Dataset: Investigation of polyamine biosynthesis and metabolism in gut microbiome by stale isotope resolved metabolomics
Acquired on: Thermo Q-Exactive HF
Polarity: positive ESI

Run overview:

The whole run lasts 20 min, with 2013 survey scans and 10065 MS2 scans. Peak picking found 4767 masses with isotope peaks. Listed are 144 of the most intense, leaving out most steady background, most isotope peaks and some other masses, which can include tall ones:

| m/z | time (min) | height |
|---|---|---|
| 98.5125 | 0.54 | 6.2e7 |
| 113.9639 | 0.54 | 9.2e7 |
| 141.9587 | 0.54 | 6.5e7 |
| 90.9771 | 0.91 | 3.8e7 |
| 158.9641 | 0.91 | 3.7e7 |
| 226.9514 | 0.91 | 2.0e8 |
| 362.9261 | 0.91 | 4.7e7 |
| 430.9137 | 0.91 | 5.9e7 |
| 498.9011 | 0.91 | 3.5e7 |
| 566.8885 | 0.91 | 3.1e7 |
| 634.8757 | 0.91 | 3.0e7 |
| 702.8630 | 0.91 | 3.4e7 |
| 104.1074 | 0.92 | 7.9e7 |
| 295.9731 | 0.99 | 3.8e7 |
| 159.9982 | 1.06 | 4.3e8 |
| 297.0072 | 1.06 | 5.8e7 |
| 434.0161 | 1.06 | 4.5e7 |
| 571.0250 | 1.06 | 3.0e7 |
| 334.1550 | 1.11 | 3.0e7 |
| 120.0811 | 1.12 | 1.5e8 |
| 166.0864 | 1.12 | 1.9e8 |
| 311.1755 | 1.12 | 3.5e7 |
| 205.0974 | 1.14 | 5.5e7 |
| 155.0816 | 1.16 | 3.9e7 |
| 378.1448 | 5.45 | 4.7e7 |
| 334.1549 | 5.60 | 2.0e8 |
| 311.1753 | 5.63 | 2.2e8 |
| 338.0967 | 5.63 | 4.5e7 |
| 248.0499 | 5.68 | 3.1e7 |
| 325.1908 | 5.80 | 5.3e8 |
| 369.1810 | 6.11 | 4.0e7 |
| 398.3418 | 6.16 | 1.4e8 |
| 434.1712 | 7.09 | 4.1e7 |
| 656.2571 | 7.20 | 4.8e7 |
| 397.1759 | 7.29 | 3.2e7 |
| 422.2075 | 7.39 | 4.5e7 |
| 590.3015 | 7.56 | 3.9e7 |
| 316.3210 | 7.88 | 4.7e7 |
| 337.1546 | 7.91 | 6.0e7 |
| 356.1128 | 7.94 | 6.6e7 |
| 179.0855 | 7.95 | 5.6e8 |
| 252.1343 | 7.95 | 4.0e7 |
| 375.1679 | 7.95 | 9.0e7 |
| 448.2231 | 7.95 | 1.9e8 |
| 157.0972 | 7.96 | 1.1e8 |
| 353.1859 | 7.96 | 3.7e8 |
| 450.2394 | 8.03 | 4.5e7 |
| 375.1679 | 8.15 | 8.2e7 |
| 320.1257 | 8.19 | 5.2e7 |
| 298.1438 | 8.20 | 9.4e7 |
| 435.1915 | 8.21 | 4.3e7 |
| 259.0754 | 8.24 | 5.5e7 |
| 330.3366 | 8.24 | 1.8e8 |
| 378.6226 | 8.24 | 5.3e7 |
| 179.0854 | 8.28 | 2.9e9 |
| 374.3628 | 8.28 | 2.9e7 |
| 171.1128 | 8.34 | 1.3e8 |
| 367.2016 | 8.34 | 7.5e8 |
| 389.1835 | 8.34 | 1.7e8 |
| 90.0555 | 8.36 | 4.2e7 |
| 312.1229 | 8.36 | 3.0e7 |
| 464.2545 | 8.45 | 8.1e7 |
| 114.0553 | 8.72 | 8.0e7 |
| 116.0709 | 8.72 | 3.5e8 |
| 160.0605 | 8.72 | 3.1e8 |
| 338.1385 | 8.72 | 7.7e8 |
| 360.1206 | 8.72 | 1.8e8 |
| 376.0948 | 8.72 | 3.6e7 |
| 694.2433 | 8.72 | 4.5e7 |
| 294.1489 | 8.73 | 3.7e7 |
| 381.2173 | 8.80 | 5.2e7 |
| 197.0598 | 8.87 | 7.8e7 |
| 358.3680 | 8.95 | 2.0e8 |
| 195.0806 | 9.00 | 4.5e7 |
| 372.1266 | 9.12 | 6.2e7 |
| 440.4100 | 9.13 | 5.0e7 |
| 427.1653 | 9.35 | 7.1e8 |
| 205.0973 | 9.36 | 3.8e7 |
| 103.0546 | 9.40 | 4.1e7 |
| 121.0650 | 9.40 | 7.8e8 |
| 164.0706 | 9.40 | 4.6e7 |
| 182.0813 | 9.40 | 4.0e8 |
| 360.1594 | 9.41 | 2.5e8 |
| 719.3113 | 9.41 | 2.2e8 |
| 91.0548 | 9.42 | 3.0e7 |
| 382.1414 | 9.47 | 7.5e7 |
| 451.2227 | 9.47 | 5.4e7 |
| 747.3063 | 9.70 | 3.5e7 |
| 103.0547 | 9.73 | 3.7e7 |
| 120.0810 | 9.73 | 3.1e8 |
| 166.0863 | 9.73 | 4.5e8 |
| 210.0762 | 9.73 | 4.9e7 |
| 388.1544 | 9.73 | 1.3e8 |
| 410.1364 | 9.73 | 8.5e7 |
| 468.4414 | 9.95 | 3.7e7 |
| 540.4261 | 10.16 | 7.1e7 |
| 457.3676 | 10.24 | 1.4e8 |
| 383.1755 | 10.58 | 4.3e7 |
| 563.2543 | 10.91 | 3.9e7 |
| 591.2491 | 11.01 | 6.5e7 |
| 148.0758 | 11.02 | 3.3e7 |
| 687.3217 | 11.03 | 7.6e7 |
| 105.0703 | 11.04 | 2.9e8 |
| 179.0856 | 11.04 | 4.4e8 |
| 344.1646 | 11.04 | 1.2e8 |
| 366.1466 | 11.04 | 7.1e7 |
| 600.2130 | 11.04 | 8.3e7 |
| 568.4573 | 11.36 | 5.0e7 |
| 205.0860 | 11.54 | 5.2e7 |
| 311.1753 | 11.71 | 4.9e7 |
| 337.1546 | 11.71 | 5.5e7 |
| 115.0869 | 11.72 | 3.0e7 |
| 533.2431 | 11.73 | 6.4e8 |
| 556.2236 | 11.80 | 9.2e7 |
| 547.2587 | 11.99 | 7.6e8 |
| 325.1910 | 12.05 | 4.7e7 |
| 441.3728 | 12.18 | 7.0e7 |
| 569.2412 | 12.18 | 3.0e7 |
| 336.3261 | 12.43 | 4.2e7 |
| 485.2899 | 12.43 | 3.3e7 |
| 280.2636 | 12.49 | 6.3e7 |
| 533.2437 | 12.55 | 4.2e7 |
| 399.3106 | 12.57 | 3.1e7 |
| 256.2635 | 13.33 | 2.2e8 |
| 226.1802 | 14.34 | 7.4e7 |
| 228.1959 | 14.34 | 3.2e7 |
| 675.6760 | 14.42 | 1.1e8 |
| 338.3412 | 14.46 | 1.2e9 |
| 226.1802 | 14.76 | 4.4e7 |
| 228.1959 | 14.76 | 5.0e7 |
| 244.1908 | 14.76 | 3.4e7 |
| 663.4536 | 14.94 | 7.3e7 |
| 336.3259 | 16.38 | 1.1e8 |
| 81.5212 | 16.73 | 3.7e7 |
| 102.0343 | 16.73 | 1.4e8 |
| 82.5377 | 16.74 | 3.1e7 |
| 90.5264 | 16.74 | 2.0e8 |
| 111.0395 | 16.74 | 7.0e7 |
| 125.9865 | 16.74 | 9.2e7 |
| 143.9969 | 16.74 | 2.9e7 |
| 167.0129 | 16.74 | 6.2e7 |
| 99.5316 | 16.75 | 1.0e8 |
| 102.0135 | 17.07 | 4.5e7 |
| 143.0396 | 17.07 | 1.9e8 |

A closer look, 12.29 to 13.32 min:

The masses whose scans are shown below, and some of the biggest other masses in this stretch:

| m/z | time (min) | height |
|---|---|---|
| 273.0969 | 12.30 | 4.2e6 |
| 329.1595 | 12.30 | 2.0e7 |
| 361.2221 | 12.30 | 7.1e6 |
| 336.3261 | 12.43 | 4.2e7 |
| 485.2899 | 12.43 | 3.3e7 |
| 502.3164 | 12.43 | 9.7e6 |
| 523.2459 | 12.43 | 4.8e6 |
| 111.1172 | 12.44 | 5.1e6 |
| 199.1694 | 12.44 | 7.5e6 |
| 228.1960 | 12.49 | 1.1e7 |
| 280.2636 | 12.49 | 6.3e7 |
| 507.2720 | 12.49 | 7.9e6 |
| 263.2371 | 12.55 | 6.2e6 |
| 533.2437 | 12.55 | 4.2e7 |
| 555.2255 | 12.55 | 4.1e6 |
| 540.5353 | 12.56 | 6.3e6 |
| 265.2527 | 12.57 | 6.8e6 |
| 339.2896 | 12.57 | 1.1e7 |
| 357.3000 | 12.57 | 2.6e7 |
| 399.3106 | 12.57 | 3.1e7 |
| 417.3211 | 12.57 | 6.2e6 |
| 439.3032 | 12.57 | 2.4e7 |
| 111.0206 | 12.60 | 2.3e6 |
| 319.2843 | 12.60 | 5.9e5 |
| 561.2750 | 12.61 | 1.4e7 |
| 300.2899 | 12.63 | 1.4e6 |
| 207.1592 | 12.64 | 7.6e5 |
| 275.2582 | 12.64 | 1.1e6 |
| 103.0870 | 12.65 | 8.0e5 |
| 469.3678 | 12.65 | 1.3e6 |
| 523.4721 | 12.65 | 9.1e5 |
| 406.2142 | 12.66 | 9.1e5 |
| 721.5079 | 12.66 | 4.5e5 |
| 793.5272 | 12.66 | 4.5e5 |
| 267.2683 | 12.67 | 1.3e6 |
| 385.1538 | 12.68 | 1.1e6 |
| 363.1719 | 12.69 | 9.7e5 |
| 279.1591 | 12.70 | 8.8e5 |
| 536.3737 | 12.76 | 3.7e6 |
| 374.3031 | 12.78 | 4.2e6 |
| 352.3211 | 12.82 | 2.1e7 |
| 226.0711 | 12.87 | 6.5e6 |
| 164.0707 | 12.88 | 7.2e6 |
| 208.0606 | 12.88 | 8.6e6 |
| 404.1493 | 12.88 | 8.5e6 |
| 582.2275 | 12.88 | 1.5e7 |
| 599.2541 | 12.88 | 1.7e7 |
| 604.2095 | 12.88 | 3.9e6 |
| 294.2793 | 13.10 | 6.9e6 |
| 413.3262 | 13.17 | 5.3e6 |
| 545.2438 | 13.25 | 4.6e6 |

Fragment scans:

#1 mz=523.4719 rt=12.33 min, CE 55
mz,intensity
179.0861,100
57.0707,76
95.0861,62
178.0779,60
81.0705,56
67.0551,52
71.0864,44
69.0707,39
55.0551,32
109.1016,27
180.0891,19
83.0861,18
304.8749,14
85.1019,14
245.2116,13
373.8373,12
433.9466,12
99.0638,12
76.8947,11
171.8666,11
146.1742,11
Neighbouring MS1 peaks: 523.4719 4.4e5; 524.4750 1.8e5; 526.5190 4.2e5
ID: By mass alone: 109.1016 C8H13+, 95.0861 C7H11+, 85.1019 C6H13+, 83.0861 C6H11+, 81.0705 C6H9+.

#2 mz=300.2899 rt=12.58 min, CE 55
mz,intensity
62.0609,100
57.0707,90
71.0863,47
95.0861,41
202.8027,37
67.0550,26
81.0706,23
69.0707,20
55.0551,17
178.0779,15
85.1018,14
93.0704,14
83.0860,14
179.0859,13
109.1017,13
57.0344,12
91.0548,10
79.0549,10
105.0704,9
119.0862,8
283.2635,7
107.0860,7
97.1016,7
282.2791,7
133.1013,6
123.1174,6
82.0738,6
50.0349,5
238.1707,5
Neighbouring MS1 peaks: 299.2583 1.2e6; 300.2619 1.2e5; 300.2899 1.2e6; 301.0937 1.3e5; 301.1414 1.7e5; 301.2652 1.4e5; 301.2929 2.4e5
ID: N-acylethanolamine; NAE 16:0; C18H37NO2; [M+H]+.
Peaks:
- 283.2635 C18H35O2+
- 133.1013 C10H13+
- 123.1174 C9H15+
- 119.0862 C9H11+
- 109.1017 C8H13+
- 107.0860 C8H11+
- 105.0704 C8H9+
- 97.1016 C7H13+
- 95.0861 C7H11+
- 93.0704 C7H9+
- 91.0548 C7H7+
- 85.1018 C6H13+
- 83.0860 C6H11+
- 81.0706 C6H9+
- 79.0549 C6H7+
- 71.0863 C5H11+
- 69.0707 C5H9+
- 67.0550 C5H7+
- 62.0609 C2H8NO+
- 57.0707 C4H9+
- 57.0344 C3H5O+
- 55.0551 C4H7+

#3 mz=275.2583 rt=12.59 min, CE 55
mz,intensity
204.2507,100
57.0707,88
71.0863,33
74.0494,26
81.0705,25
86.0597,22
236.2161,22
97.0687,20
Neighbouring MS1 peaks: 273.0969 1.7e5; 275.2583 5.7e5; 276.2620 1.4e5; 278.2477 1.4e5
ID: Best ion formula, uncertain: C16H35O3+. A better scan would help confirm this. Much of the strong signal is not assigned to this ion.

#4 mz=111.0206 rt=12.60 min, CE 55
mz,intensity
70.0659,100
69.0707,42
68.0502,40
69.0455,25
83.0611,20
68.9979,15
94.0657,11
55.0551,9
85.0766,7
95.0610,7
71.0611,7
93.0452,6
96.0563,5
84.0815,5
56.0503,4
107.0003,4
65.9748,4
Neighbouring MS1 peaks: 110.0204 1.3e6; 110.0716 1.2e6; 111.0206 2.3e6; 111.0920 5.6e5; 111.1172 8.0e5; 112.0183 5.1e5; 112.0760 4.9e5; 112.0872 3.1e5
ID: No confident match or formula.

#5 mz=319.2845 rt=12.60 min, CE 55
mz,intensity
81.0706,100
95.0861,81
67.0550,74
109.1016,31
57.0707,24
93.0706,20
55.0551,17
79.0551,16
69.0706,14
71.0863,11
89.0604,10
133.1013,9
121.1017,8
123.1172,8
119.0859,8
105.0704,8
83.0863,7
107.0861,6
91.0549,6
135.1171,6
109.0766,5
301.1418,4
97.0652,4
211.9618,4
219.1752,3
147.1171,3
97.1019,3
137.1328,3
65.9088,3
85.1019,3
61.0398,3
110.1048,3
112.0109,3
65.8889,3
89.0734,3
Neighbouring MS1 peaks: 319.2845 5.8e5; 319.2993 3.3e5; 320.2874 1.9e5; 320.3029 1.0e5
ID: C18H39O4+; most likely C18H38O4 as [M+H]+. No structure assigned.
Peaks:
- 135.1171 C10H15+
- 133.1013 C10H13+
- 123.1172 C9H15+
- 121.1017 C9H13+
- 119.0859 C9H11+
- 109.1016 C8H13+
- 107.0861 C8H11+
- 105.0704 C8H9+
- 95.0861 C7H11+
- 93.0706 C7H9+
- 91.0549 C7H7+
- 83.0863 C6H11+
- 81.0706 C6H9+
- 79.0551 C6H7+
- 71.0863 C5H11+
- 69.0706 C5H9+
- 67.0550 C5H7+
- 57.0707 C4H9+
- 55.0551 C4H7+

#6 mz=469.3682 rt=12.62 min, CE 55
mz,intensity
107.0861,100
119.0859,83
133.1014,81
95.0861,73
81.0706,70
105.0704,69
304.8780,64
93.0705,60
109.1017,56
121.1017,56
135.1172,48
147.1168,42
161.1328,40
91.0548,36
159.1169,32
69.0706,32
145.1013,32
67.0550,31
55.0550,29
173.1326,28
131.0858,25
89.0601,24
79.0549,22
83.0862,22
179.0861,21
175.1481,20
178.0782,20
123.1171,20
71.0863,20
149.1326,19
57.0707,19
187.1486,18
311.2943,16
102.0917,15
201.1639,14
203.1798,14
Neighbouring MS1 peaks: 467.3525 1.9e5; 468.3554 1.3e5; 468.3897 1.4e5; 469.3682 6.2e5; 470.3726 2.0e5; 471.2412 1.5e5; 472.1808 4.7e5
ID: C31H49O3+; most likely C31H48O3 as [M+H]+. No structure assigned. Likely class: Prenol lipids.
Peaks:
- 203.1798 C15H23+
- 201.1639 C15H21+
- 187.1486 C14H19+
- 179.0861 C14H11+
- 178.0782 C14H10+•
- 175.1481 C13H19+
- 173.1326 C13H17+
- 161.1328 C12H17+
- 159.1169 C12H15+
- 149.1326 C11H17+
- 147.1168 C11H15+
- 145.1013 C11H13+
- 135.1172 C10H15+
- 133.1014 C10H13+
- 131.0858 C10H11+
- 123.1171 C9H15+
- 121.1017 C9H13+
- 119.0859 C9H11+
- 109.1017 C8H13+
- 107.0861 C8H11+
- 105.0704 C8H9+
- 95.0861 C7H11+
- 93.0705 C7H9+
- 91.0548 C7H7+
- 83.0862 C6H11+
- 81.0706 C6H9+
- 79.0549 C6H7+
- 71.0863 C5H11+
- 69.0706 C5H9+
- 67.0550 C5H7+
- 57.0707 C4H9+
- 55.0550 C4H7+

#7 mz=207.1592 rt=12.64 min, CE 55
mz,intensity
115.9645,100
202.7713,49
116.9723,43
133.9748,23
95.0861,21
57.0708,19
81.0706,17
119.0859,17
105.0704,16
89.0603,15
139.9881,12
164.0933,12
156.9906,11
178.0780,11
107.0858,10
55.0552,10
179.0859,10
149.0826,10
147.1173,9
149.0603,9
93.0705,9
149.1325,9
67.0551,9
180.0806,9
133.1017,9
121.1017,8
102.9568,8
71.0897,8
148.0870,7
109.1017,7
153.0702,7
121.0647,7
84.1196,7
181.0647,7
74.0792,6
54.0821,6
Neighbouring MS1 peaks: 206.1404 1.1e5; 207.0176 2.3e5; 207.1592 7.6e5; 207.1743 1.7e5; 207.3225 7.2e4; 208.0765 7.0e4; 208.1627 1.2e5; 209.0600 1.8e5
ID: Best ion formula, uncertain: C10H23O4+. This spectrum alone may not be enough to confirm it. Much of the strong signal is not assigned to this ion.

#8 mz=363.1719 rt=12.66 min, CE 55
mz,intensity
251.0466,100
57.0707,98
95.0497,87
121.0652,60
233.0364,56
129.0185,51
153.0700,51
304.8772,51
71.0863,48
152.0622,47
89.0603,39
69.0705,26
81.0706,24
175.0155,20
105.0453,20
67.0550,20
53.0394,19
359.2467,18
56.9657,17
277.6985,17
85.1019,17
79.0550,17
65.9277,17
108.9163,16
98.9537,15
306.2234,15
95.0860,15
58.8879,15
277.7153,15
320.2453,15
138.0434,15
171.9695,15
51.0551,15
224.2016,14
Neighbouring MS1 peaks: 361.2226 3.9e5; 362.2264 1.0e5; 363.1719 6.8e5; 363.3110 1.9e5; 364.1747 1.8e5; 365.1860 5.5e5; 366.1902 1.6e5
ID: C20H28O4P+; most likely C20H27O4P as [M+H]+. No structure assigned. Likely class: Organic phosphoric acids and derivatives.
Peaks:
- 233.0364 C12H10O3P+
- 175.0155 C6H8O4P+
- 153.0700 C12H9+
- 152.0622 C12H8+•
- 121.0652 C8H9O+
- 95.0860 C7H11+
- 95.0497 C6H7O+
- 85.1019 C6H13+
- 81.0706 C6H9+
- 79.0550 C6H7+
- 71.0863 C5H11+
- 69.0705 C5H9+
- 67.0550 C5H7+
- 57.0707 C4H9+
- 53.0394 C4H5+

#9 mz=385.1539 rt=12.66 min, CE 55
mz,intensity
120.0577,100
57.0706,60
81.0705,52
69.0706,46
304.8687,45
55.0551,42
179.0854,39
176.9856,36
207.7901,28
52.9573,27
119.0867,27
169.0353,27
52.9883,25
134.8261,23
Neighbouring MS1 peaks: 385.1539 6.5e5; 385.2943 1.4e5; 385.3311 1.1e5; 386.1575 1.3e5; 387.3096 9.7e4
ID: Comes out with scan 8, and together they fit one molecule, C20H27O4P, as [M+H]+ there and [M+Na]+ here. So this ion is probably C20H27NaO4P+.
Peaks:
- 179.0854 C14H11+
- 120.0577 C8H8O+•
- 119.0867 C9H11+
- 81.0705 C6H9+
- 69.0706 C5H9+
- 57.0706 C4H9+
- 55.0551 C4H7+

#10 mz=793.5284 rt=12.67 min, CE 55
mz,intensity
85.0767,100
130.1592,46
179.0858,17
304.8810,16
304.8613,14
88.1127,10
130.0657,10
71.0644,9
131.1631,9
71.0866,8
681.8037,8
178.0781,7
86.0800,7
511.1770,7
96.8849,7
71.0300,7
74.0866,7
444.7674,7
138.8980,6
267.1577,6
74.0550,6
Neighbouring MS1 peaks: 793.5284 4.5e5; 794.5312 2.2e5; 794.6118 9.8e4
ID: By mass alone: 130.1592 C8H20N+, 130.0657 C9H8N+, 88.1127 C5H14N+, 85.0767 C4H9N2+.

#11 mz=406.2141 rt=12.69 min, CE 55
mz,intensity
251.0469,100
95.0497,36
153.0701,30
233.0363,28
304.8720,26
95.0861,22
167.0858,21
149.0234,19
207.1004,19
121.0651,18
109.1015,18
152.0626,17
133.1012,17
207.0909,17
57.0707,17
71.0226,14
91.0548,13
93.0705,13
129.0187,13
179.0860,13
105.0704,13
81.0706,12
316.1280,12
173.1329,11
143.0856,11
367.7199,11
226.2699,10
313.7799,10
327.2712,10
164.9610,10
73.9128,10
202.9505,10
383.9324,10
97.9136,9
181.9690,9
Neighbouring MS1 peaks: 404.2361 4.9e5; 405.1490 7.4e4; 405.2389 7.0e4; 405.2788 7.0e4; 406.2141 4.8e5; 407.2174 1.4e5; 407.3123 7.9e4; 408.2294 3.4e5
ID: By mass alone: 173.1329 C13H17+, 143.0856 C11H11+, 129.0187 C5H5O4+, 121.0651 C8H9O+, 109.1015 C8H13+, 105.0704 C8H9+, 95.0861 C7H11+, 95.0497 C6H7O+, 93.0705 C7H9+, 91.0548 C7H7+, 81.0706 C6H9+.

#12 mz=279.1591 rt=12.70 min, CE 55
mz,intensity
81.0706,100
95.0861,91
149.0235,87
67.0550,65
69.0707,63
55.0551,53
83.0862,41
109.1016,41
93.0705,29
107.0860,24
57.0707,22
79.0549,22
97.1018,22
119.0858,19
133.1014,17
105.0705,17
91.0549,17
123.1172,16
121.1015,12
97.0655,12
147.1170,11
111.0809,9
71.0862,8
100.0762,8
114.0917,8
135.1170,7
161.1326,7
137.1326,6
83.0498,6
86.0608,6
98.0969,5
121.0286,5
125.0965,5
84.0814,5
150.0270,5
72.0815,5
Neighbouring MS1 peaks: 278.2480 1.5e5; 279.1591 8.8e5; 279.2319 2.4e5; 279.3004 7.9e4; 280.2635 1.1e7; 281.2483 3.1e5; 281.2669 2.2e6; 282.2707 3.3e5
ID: Best ion formula, uncertain: C16H23O4+.
Peaks:
- 161.1326 C12H17+
- 149.0235 C8H5O3+
- 147.1170 C11H15+
- 137.1326 C10H17+
- 135.1170 C10H15+
- 133.1014 C10H13+
- 125.0965 C8H13O+
- 123.1172 C9H15+
- 121.1015 C9H13+
- 121.0286 C7H5O2+
- 119.0858 C9H11+
- 111.0809 C7H11O+
- 109.1016 C8H13+
- 107.0860 C8H11+
- 105.0705 C8H9+
- 97.1018 C7H13+
- 97.0655 C6H9O+
- 95.0861 C7H11+
- 93.0705 C7H9+
- 91.0549 C7H7+
- 83.0862 C6H11+
- 83.0498 C5H7O+
- 81.0706 C6H9+
- 79.0549 C6H7+
- 71.0862 C5H11+
- 69.0707 C5H9+
- 67.0550 C5H7+
- 57.0707 C4H9+
- 55.0551 C4H7+

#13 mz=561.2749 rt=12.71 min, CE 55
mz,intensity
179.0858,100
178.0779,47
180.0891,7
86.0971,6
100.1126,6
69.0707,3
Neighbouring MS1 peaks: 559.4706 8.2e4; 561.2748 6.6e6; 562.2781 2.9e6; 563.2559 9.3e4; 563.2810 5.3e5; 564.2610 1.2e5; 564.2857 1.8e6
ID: By mass alone: 100.1126 C6H14N+, 86.0971 C5H12N+.

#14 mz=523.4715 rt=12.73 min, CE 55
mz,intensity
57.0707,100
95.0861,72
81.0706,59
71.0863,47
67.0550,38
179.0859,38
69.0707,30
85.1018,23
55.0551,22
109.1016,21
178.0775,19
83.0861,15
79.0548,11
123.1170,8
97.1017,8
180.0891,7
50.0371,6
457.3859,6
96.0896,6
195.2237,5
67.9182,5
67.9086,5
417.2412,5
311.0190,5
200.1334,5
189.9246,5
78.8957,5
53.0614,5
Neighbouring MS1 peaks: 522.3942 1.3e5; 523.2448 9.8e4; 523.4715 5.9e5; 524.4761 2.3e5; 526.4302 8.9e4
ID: C33H63O4+; most likely C33H64O5 as [M+H-H2O]+. No structure assigned. Likely class: Glycerolipids.
Peaks:
- 123.1170 C9H15+
- 109.1016 C8H13+
- 97.1017 C7H13+
- 95.0861 C7H11+
- 85.1018 C6H13+
- 83.0861 C6H11+
- 81.0706 C6H9+
- 79.0548 C6H7+
- 71.0863 C5H11+
- 69.0707 C5H9+
- 67.0550 C5H7+
- 57.0707 C4H9+
- 55.0551 C4H7+

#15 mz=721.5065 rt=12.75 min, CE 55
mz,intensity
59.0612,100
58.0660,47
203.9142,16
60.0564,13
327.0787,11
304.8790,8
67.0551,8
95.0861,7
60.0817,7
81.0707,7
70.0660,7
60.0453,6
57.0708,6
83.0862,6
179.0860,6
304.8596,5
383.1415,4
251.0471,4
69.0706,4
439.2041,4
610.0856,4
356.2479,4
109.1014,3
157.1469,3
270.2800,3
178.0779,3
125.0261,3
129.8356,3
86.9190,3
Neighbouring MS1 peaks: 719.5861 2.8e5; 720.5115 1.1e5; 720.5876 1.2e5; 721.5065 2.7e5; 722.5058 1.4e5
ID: By mass alone: 95.0861 C7H11+, 83.0862 C6H11+, 81.0707 C6H9+.

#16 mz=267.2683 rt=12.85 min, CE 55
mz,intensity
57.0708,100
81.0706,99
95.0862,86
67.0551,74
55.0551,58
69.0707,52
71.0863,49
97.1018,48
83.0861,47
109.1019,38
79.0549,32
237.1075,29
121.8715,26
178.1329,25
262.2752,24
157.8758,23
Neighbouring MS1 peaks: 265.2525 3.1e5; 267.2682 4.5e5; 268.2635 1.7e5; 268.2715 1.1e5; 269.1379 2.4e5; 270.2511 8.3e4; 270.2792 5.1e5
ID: The ion is C18H35O+.
Peaks:
- 109.1019 C8H13+
- 97.1018 C7H13+
- 95.0862 C7H11+
- 83.0861 C6H11+
- 81.0706 C6H9+
- 79.0549 C6H7+
- 71.0863 C5H11+
- 69.0707 C5H9+
- 67.0551 C5H7+
- 57.0708 C4H9+
- 55.0551 C4H7+

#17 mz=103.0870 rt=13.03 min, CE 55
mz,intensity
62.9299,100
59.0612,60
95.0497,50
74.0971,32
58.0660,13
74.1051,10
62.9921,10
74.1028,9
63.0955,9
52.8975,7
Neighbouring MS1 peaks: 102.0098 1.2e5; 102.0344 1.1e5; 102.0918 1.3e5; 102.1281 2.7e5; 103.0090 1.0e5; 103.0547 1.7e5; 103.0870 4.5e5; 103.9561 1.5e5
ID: Best ion formula, uncertain: C4H11N2O+.

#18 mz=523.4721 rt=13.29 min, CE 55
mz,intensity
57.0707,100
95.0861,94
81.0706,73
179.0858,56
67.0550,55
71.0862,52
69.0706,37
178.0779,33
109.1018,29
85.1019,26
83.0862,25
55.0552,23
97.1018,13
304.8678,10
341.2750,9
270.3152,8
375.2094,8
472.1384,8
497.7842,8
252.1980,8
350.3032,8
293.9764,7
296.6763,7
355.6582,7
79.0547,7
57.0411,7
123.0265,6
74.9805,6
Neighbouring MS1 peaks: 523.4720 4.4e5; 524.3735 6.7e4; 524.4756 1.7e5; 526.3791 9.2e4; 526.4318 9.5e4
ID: C33H63O4+; most likely C33H64O5 as [M+H-H2O]+. No structure assigned. Likely class: Glycerolipids. A better scan would help confirm this.
Peaks:
- 109.1018 C8H13+
- 97.1018 C7H13+
- 95.0861 C7H11+
- 85.1019 C6H13+
- 83.0862 C6H11+
- 81.0706 C6H9+
- 79.0547 C6H7+
- 71.0862 C5H11+
- 69.0706 C5H9+
- 67.0550 C5H7+
- 57.0707 C4H9+
- 55.0552 C4H7+

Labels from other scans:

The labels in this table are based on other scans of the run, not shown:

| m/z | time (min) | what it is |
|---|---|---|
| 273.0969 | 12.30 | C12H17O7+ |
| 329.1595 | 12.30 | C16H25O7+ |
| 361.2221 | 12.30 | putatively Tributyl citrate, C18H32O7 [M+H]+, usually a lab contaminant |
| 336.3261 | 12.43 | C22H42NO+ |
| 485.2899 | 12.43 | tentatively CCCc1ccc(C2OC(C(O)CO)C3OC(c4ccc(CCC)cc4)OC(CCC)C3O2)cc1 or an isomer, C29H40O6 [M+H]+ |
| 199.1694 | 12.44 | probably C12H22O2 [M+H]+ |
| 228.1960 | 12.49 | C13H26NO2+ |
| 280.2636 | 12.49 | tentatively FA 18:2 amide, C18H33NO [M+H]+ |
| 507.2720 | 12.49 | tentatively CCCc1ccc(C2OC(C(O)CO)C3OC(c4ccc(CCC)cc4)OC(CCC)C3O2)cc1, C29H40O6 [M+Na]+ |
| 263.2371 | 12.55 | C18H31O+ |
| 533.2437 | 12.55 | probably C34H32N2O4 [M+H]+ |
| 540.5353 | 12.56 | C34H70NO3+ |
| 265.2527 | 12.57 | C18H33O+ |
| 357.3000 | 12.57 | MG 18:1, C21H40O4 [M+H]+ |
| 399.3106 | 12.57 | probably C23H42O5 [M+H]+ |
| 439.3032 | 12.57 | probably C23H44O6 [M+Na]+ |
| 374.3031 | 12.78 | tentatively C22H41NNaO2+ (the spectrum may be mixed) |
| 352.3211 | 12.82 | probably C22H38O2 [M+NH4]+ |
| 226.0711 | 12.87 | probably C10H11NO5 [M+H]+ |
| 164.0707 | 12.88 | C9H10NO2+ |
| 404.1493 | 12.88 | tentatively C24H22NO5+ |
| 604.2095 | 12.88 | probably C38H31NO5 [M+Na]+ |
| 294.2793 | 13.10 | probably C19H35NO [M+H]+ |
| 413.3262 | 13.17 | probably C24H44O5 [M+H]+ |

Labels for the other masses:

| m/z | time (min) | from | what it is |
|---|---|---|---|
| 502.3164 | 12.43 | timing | probably [M+NH4]+ of the molecule that gives 485.2899 (C29H40O6) |
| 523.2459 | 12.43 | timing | probably [M+K]+ of the molecule that gives 485.2899 (C29H40O6) |
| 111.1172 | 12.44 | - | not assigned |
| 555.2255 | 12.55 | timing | probably [M+Na]+ of the molecule that gives 533.2437 (C34H32N2O4) |
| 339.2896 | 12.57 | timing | probably [M+H-H2O]+ of the molecule that gives 357.3000 (MG 18:1) |
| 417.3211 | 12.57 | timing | probably [M+H]+ of the molecule that gives 439.3032 (C23H44O6) |
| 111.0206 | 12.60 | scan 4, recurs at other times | not assigned (perhaps background, or a peak's tail) |
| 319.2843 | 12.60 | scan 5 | probably C18H38O4 [M+H]+ |
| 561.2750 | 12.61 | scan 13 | not assigned |
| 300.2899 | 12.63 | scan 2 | NAE 16:0, C18H37NO2 [M+H]+ |
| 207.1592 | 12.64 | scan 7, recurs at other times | tentatively C10H23O4+ (the spectrum may be mixed) (perhaps background, or a peak's tail) |
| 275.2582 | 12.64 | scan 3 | tentatively C16H35O3+ (the spectrum may be mixed) |
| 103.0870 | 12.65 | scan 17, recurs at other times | tentatively C4H11N2O+ (perhaps background, or a peak's tail) |
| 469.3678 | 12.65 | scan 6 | probably C31H48O3 [M+H]+ |
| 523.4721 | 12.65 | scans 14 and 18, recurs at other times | probably C33H64O5 [M+H-H2O]+ (perhaps background, or a peak's tail) |
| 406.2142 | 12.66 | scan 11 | not assigned |
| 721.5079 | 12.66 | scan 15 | not assigned |
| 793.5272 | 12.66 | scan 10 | not assigned |
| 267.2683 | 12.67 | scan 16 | C18H35O+ |
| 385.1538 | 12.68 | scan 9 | probably C20H27O4P [M+Na]+ |
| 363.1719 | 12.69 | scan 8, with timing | probably [M+H]+ of the molecule that gives 385.1538 (C20H27O4P) |
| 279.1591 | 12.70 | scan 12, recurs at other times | tentatively C16H23O4+ (perhaps background, or a peak's tail) |
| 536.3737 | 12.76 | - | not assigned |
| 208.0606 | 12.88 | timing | probably [M+H-H2O]+ of the molecule that gives 226.0711 (C10H11NO5) |
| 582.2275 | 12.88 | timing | probably [M+H]+ of the molecule that gives 604.2095 (C38H31NO5) |
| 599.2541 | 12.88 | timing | probably [M+NH4]+ of the molecule that gives 604.2095 (C38H31NO5) |
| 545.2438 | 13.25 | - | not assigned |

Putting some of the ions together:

- At 12.43 min, 3 masses probably come from one molecule, tentatively CCCc1ccc(C2OC(C(O)CO)C3OC(c4ccc(CCC)cc4)OC(CCC)C3O2)cc1 or an isomer (C29H40O6): 485.2899 [M+H]+, 502.3164 [M+NH4]+ and 523.2459 [M+K]+.
- At 12.55 min, 2 masses probably come from one molecule, C34H32N2O4: 533.2437 [M+H]+ and 555.2255 [M+Na]+.
- At 12.57 min, 2 masses probably come from one molecule, MG 18:1 (C21H40O4): 357.3000 [M+H]+ and 339.2896 [M+H-H2O]+.
- At 12.57 min, 2 masses probably come from one molecule, C23H44O6: 439.3032 [M+Na]+ and 417.3211 [M+H]+.
- At 12.68 min, 2 masses probably come from one molecule, C20H27O4P: 385.1538 [M+Na]+ and 363.1719 [M+H]+.
- At 12.87 min, 2 masses probably come from one molecule, C10H11NO5: 226.0711 [M+H]+ and 208.0606 [M+H-H2O]+.
- At 12.88 min, 3 masses probably come from one molecule, C38H31NO5: 604.2095 [M+Na]+, 582.2275 [M+H]+ and 599.2541 [M+NH4]+.